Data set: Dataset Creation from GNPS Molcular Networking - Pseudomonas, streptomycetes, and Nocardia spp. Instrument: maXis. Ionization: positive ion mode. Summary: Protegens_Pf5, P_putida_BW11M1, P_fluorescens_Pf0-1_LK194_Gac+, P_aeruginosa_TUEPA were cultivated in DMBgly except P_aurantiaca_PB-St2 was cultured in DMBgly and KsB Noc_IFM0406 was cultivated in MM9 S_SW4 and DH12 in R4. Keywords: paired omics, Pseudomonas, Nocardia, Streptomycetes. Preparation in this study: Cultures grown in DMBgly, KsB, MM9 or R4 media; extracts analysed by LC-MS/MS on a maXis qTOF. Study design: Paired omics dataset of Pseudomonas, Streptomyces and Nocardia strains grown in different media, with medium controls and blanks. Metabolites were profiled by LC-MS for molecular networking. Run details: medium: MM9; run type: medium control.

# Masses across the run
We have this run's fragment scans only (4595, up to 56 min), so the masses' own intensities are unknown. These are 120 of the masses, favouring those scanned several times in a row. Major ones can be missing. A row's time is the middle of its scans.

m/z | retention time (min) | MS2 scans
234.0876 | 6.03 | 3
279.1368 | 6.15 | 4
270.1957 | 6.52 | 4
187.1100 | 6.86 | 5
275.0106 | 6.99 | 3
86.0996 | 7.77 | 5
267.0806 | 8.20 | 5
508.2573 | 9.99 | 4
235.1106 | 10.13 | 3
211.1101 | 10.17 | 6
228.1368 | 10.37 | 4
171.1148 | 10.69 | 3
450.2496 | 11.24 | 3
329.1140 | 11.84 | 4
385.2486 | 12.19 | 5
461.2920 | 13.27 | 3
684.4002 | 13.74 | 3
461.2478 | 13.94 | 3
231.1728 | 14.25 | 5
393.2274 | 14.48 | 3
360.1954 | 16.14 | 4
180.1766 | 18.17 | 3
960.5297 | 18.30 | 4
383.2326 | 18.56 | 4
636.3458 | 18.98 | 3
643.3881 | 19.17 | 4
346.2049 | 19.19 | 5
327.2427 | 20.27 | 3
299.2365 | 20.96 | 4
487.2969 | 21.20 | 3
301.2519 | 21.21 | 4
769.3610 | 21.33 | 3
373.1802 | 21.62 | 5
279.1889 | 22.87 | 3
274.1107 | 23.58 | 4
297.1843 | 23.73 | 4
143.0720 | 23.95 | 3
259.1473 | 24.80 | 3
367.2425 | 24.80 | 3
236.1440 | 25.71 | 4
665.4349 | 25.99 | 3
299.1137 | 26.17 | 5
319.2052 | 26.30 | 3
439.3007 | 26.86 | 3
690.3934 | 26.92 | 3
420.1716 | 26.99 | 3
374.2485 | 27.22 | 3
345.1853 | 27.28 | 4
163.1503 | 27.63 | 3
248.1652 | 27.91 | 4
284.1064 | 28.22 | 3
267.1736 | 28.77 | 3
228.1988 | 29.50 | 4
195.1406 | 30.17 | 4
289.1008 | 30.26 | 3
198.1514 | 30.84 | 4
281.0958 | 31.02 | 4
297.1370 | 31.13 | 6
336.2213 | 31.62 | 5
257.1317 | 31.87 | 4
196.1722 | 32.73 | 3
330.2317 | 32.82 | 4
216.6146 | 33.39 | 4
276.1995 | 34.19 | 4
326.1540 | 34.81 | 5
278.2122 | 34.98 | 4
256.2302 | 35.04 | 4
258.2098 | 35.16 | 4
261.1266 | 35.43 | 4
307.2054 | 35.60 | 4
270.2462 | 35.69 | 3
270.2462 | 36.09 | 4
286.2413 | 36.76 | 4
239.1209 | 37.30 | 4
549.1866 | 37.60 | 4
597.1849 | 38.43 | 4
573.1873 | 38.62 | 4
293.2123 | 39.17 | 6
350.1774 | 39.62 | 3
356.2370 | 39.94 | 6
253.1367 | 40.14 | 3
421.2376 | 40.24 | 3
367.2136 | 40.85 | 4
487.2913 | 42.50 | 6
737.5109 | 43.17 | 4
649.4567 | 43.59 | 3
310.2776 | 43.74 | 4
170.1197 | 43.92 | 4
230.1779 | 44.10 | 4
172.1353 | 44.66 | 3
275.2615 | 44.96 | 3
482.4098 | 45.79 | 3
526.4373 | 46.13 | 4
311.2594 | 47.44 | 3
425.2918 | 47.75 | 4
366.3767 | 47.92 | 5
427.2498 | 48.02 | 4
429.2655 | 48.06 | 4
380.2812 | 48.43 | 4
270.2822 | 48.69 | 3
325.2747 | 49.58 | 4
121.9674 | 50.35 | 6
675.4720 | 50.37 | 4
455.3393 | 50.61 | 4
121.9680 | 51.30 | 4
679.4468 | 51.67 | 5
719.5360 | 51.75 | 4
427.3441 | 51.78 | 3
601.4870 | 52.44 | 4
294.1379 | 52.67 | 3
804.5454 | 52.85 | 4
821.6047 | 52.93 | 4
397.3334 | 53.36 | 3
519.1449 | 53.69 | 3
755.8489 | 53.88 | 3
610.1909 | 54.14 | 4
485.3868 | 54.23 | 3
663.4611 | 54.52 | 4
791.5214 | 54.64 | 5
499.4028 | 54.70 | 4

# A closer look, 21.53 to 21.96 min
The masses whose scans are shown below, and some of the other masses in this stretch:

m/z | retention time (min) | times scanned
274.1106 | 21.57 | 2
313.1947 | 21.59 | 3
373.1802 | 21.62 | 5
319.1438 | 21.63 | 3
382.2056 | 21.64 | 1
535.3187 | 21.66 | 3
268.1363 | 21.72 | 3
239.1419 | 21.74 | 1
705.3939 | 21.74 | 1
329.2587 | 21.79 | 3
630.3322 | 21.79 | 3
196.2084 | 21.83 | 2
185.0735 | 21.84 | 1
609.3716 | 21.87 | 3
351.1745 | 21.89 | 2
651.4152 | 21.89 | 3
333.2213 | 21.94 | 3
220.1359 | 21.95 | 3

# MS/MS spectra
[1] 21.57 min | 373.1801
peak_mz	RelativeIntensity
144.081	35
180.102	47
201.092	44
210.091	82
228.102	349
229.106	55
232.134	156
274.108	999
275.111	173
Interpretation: Formula candidates: C20H25N2O5+, score 0.56. If right, neutral C20H24N2O5, [M+H]+. Under C20H25N2O5+: assigned product ions: 274.108 C15H16NO4+, 228.102 C14H14NO2+. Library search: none.

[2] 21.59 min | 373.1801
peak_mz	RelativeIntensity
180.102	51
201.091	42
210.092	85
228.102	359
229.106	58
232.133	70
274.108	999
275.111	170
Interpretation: Formula candidates: C20H25N2O5+, score 0.54. If right, neutral C20H24N2O5, [M+H]+. Under C20H25N2O5+: peaks explained: 274.108 C15H16NO4+, 232.133 C14H18NO2+, 228.102 C14H14NO2+, 210.092 C14H12NO+. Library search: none.

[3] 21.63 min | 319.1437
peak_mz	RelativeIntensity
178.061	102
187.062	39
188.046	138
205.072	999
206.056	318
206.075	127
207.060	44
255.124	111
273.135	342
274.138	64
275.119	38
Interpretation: Assigned ions: 273.135 C14H17N4O2+, 206.056 C9H8N3O3+, 205.072 C9H9N4O2+. C15H19N4O4+; most likely C15H18N4O4 as [M+H]+. No structure assigned.
Structure candidates for C15H18N4O4 [M+H]+, most likely first: CCC(C)C(NC(=O)c1ccc2nc(C)[nH]c(=O)c2n1)C(=O)O (in silico) 0.15; not listed 0.85

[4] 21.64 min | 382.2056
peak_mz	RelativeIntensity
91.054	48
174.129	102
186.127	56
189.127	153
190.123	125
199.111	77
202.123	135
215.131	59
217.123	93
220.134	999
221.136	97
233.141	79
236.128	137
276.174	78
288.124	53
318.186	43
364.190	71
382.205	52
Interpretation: Fragments: 236.128 C13H18NO3+, 220.134 C13H18NO2+, 202.123 C13H16NO+, 190.123 C12H16NO+, 189.127 C13H17O+, 174.129 C12H16N+. Tentative composition C23H28NO4+.

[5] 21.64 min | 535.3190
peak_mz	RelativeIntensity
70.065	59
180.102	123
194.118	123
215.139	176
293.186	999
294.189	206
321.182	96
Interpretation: Fragments with one fitting formula: 70.065 C4H8N+. Formula candidates: C27H43N4O7+, score 0.10. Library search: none.

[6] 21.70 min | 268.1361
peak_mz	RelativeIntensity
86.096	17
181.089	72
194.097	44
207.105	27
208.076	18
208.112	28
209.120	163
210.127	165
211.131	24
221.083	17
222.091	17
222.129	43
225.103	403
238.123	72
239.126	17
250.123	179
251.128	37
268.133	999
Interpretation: Precursor loses H2O to 250.123, CH2O to 238.123, CH2O2 to 222.129. Fragment formulas: 250.123 C17H16NO+, 210.127 C15H16N+. C17H18NO2+; most likely C17H17NO2 as [M+H]+. No structure assigned.

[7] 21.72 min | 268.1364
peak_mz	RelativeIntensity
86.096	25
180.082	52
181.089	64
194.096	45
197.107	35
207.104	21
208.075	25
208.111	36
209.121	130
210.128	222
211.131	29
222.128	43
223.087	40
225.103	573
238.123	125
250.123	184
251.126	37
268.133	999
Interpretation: Precursor loses H2O to 250.123, CH2O to 238.123. Fragment formulas: 250.123 C17H16NO+, 238.123 C16H16NO+, 210.128 C15H16N+. C17H18NO2+; most likely C17H17NO2 as [M+H]+. No structure assigned.

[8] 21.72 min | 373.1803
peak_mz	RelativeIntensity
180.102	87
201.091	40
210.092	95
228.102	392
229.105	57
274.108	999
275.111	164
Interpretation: Formula candidates: C20H25N2O5+, score 0.24. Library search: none.

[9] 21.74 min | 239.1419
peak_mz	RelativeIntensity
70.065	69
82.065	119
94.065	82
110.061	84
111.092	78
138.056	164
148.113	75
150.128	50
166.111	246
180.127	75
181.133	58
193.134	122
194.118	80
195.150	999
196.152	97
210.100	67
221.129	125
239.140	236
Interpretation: Precursor loses H2O to 221.129, CO2 to 195.150, CH2O2 to 193.134. Peaks explained: 221.129 C12H17N2O2+, 195.150 C11H19N2O+, 193.134 C11H17N2O+, 138.056 C7H8NO2+. Tentative composition C12H19N2O3+.

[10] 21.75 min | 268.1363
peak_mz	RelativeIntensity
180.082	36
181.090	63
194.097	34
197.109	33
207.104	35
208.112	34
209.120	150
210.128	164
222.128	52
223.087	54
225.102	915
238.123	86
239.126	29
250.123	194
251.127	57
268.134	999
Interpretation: Precursor loses H2O to 250.123. Assigned ions: 250.123 C17H16NO+, 210.128 C15H16N+. C17H18NO2+; most likely C17H17NO2 as [M+H]+. No structure assigned.

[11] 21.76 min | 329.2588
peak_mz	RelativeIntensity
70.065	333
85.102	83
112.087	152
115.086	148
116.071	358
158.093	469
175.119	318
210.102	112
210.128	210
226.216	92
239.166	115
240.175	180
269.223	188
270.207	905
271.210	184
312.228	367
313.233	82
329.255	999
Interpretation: Precursor loses NH3 to 312.228. Fragments: 312.228 C16H30N3O3+, 270.207 C15H28NO3+, 158.093 C6H12N3O2+, 116.071 C5H10NO2+. Tentatively C10:0 N-Acyl Arginine, CCCCCCCCCC(=O)NC(CCCNC(=N)N)C(=O)O or a related isomer (C16H32N4O3, [M+H]+). The candidate was generated in silico.

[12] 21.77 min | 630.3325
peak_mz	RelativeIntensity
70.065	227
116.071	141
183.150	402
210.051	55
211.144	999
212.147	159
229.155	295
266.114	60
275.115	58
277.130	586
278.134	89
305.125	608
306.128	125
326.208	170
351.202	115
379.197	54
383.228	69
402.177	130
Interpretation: Fragments with one fitting formula: 116.071 C5H10NO2+, 70.065 C4H8N+. No confident formula. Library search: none.

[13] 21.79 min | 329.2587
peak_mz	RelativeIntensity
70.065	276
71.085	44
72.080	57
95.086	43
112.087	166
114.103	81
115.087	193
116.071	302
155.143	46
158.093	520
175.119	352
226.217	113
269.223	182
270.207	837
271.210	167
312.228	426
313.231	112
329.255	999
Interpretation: Precursor loses NH3 to 312.228. Fragments: 312.228 C16H30N3O3+, 270.207 C15H28NO3+, 175.119 C6H15N4O2+, 158.093 C6H12N3O2+, 116.071 C5H10NO2+, 70.065 C4H8N+. Tentatively C10:0 N-Acyl Arginine, CCCCCCCCCC(=O)NC(CCCNC(=N)N)C(=O)O or a related isomer (C16H32N4O3, [M+H]+). The candidate was generated in silico.

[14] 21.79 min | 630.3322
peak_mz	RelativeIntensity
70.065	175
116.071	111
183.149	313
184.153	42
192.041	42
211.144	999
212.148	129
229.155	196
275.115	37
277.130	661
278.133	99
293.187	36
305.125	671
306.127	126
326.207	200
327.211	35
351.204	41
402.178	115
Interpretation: Fragments with one fitting formula: 116.071 C5H10NO2+, 70.065 C4H8N+. No confident formula. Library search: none.

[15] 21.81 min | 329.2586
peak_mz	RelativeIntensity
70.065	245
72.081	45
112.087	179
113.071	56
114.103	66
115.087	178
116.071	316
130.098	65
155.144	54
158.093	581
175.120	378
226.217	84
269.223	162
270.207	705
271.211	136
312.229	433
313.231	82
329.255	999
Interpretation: Precursor loses NH3 to 312.229. Peaks explained: 270.207 C15H28NO3+, 158.093 C6H12N3O2+. Tentatively C10:0 N-Acyl Arginine, CCCCCCCCCC(=O)NC(CCCNC(=N)N)C(=O)O or a related isomer (C16H32N4O3, [M+H]+). The candidate was generated in silico. Class: Carboxylic acids and derivatives.

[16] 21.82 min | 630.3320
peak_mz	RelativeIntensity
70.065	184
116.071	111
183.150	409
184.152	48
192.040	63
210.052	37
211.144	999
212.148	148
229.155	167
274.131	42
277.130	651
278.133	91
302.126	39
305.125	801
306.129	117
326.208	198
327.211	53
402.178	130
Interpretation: Fragments with one fitting formula: 116.071 C5H10NO2+, 70.065 C4H8N+. No confident formula. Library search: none.

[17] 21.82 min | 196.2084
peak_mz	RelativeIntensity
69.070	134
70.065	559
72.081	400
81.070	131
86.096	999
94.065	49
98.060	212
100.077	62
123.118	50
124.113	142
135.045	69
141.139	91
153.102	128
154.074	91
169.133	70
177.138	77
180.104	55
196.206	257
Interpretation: Formula candidates: C13H26N+, score 0.50. If right, neutral C13H25N, [M+H]+. Under C13H26N+: peaks explained: 124.113 C8H14N+, 86.096 C5H12N+, 81.070 C6H9+, 72.081 C4H10N+, 70.065 C4H8N+, 69.070 C5H9+. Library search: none.

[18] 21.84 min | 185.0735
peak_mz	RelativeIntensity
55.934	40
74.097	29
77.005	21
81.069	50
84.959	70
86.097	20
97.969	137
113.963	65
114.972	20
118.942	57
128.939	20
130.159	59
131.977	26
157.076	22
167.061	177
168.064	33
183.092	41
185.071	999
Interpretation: Precursor loses H2O to 167.061, CO to 157.076. Fragments with one fitting formula: 167.061 C11H7N2+, 86.097 C5H12N+. No confident formula. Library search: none.

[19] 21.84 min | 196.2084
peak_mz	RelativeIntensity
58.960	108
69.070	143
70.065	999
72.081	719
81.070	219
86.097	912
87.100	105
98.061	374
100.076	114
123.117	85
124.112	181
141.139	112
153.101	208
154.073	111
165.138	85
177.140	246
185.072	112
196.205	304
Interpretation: Formula candidates: C13H26N+, score 0.61. If right, neutral C13H25N, [M+H]+. Under C13H26N+: fragment formulas: 86.097 C5H12N+, 70.065 C4H8N+. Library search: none.

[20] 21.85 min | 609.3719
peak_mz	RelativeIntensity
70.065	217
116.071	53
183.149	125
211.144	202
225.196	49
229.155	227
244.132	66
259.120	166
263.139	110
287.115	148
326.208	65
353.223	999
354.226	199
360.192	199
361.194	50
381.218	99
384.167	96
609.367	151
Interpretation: Fragments with one fitting formula: 116.071 C5H10NO2+, 70.065 C4H8N+. No confident formula. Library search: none.

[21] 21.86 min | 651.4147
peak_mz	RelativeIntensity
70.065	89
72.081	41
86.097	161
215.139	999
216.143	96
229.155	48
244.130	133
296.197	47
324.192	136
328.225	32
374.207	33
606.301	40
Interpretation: Assigned ions: 324.192 C16H26N3O4+, 215.139 C10H19N2O3+, 86.097 C5H12N+. Tentative composition C32H55N6O8+.

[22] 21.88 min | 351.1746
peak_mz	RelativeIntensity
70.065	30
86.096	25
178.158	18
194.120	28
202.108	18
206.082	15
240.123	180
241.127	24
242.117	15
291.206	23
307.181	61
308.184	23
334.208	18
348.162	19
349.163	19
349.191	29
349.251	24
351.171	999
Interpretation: Precursor loses CO2 to 307.181. Fragments with one fitting formula: 70.065 C4H8N+. No confident formula. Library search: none.

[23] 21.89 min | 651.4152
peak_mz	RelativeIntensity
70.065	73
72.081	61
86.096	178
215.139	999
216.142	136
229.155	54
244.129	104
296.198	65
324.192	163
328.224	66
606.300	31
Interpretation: Assigned product ions: 324.192 C16H26N3O4+, 215.139 C10H19N2O3+, 86.096 C5H12N+. Tentative composition C32H55N6O8+.

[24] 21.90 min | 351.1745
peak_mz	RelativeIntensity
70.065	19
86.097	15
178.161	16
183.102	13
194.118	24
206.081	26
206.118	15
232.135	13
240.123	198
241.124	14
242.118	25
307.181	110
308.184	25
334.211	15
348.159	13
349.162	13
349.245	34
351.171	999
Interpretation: Precursor loses CO2 to 307.181. Fragments with one fitting formula: 86.097 C5H12N+, 70.065 C4H8N+. No confident formula. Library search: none.

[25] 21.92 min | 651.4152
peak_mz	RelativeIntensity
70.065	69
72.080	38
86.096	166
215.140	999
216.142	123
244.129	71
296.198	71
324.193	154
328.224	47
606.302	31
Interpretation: Fragment formulas: 244.129 C10H18N3O4+, 215.140 C10H19N2O3+, 86.096 C5H12N+, 70.065 C4H8N+. Tentative composition C32H55N6O8+.

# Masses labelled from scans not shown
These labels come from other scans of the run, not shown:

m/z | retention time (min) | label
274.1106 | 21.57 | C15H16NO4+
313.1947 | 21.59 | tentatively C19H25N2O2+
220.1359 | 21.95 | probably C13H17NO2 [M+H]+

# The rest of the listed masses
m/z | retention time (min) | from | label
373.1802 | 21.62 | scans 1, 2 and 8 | unknown
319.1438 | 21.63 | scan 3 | probably C15H18N4O4 [M+H]+
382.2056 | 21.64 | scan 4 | tentatively C23H28NO4+
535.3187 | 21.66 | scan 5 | unknown
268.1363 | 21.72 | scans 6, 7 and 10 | probably C17H17NO2 [M+H]+
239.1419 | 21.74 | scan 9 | tentatively C12H19N2O3+
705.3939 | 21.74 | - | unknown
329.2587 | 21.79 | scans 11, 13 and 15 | tentatively C10:0 N-Acyl Arginine or an isomer, C16H32N4O3 [M+H]+
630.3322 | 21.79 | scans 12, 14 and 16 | unknown
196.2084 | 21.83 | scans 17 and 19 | unknown
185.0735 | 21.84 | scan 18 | unknown
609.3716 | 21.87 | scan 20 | unknown
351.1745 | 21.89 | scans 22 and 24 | unknown
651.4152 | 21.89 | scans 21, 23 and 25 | tentatively C32H55N6O8+
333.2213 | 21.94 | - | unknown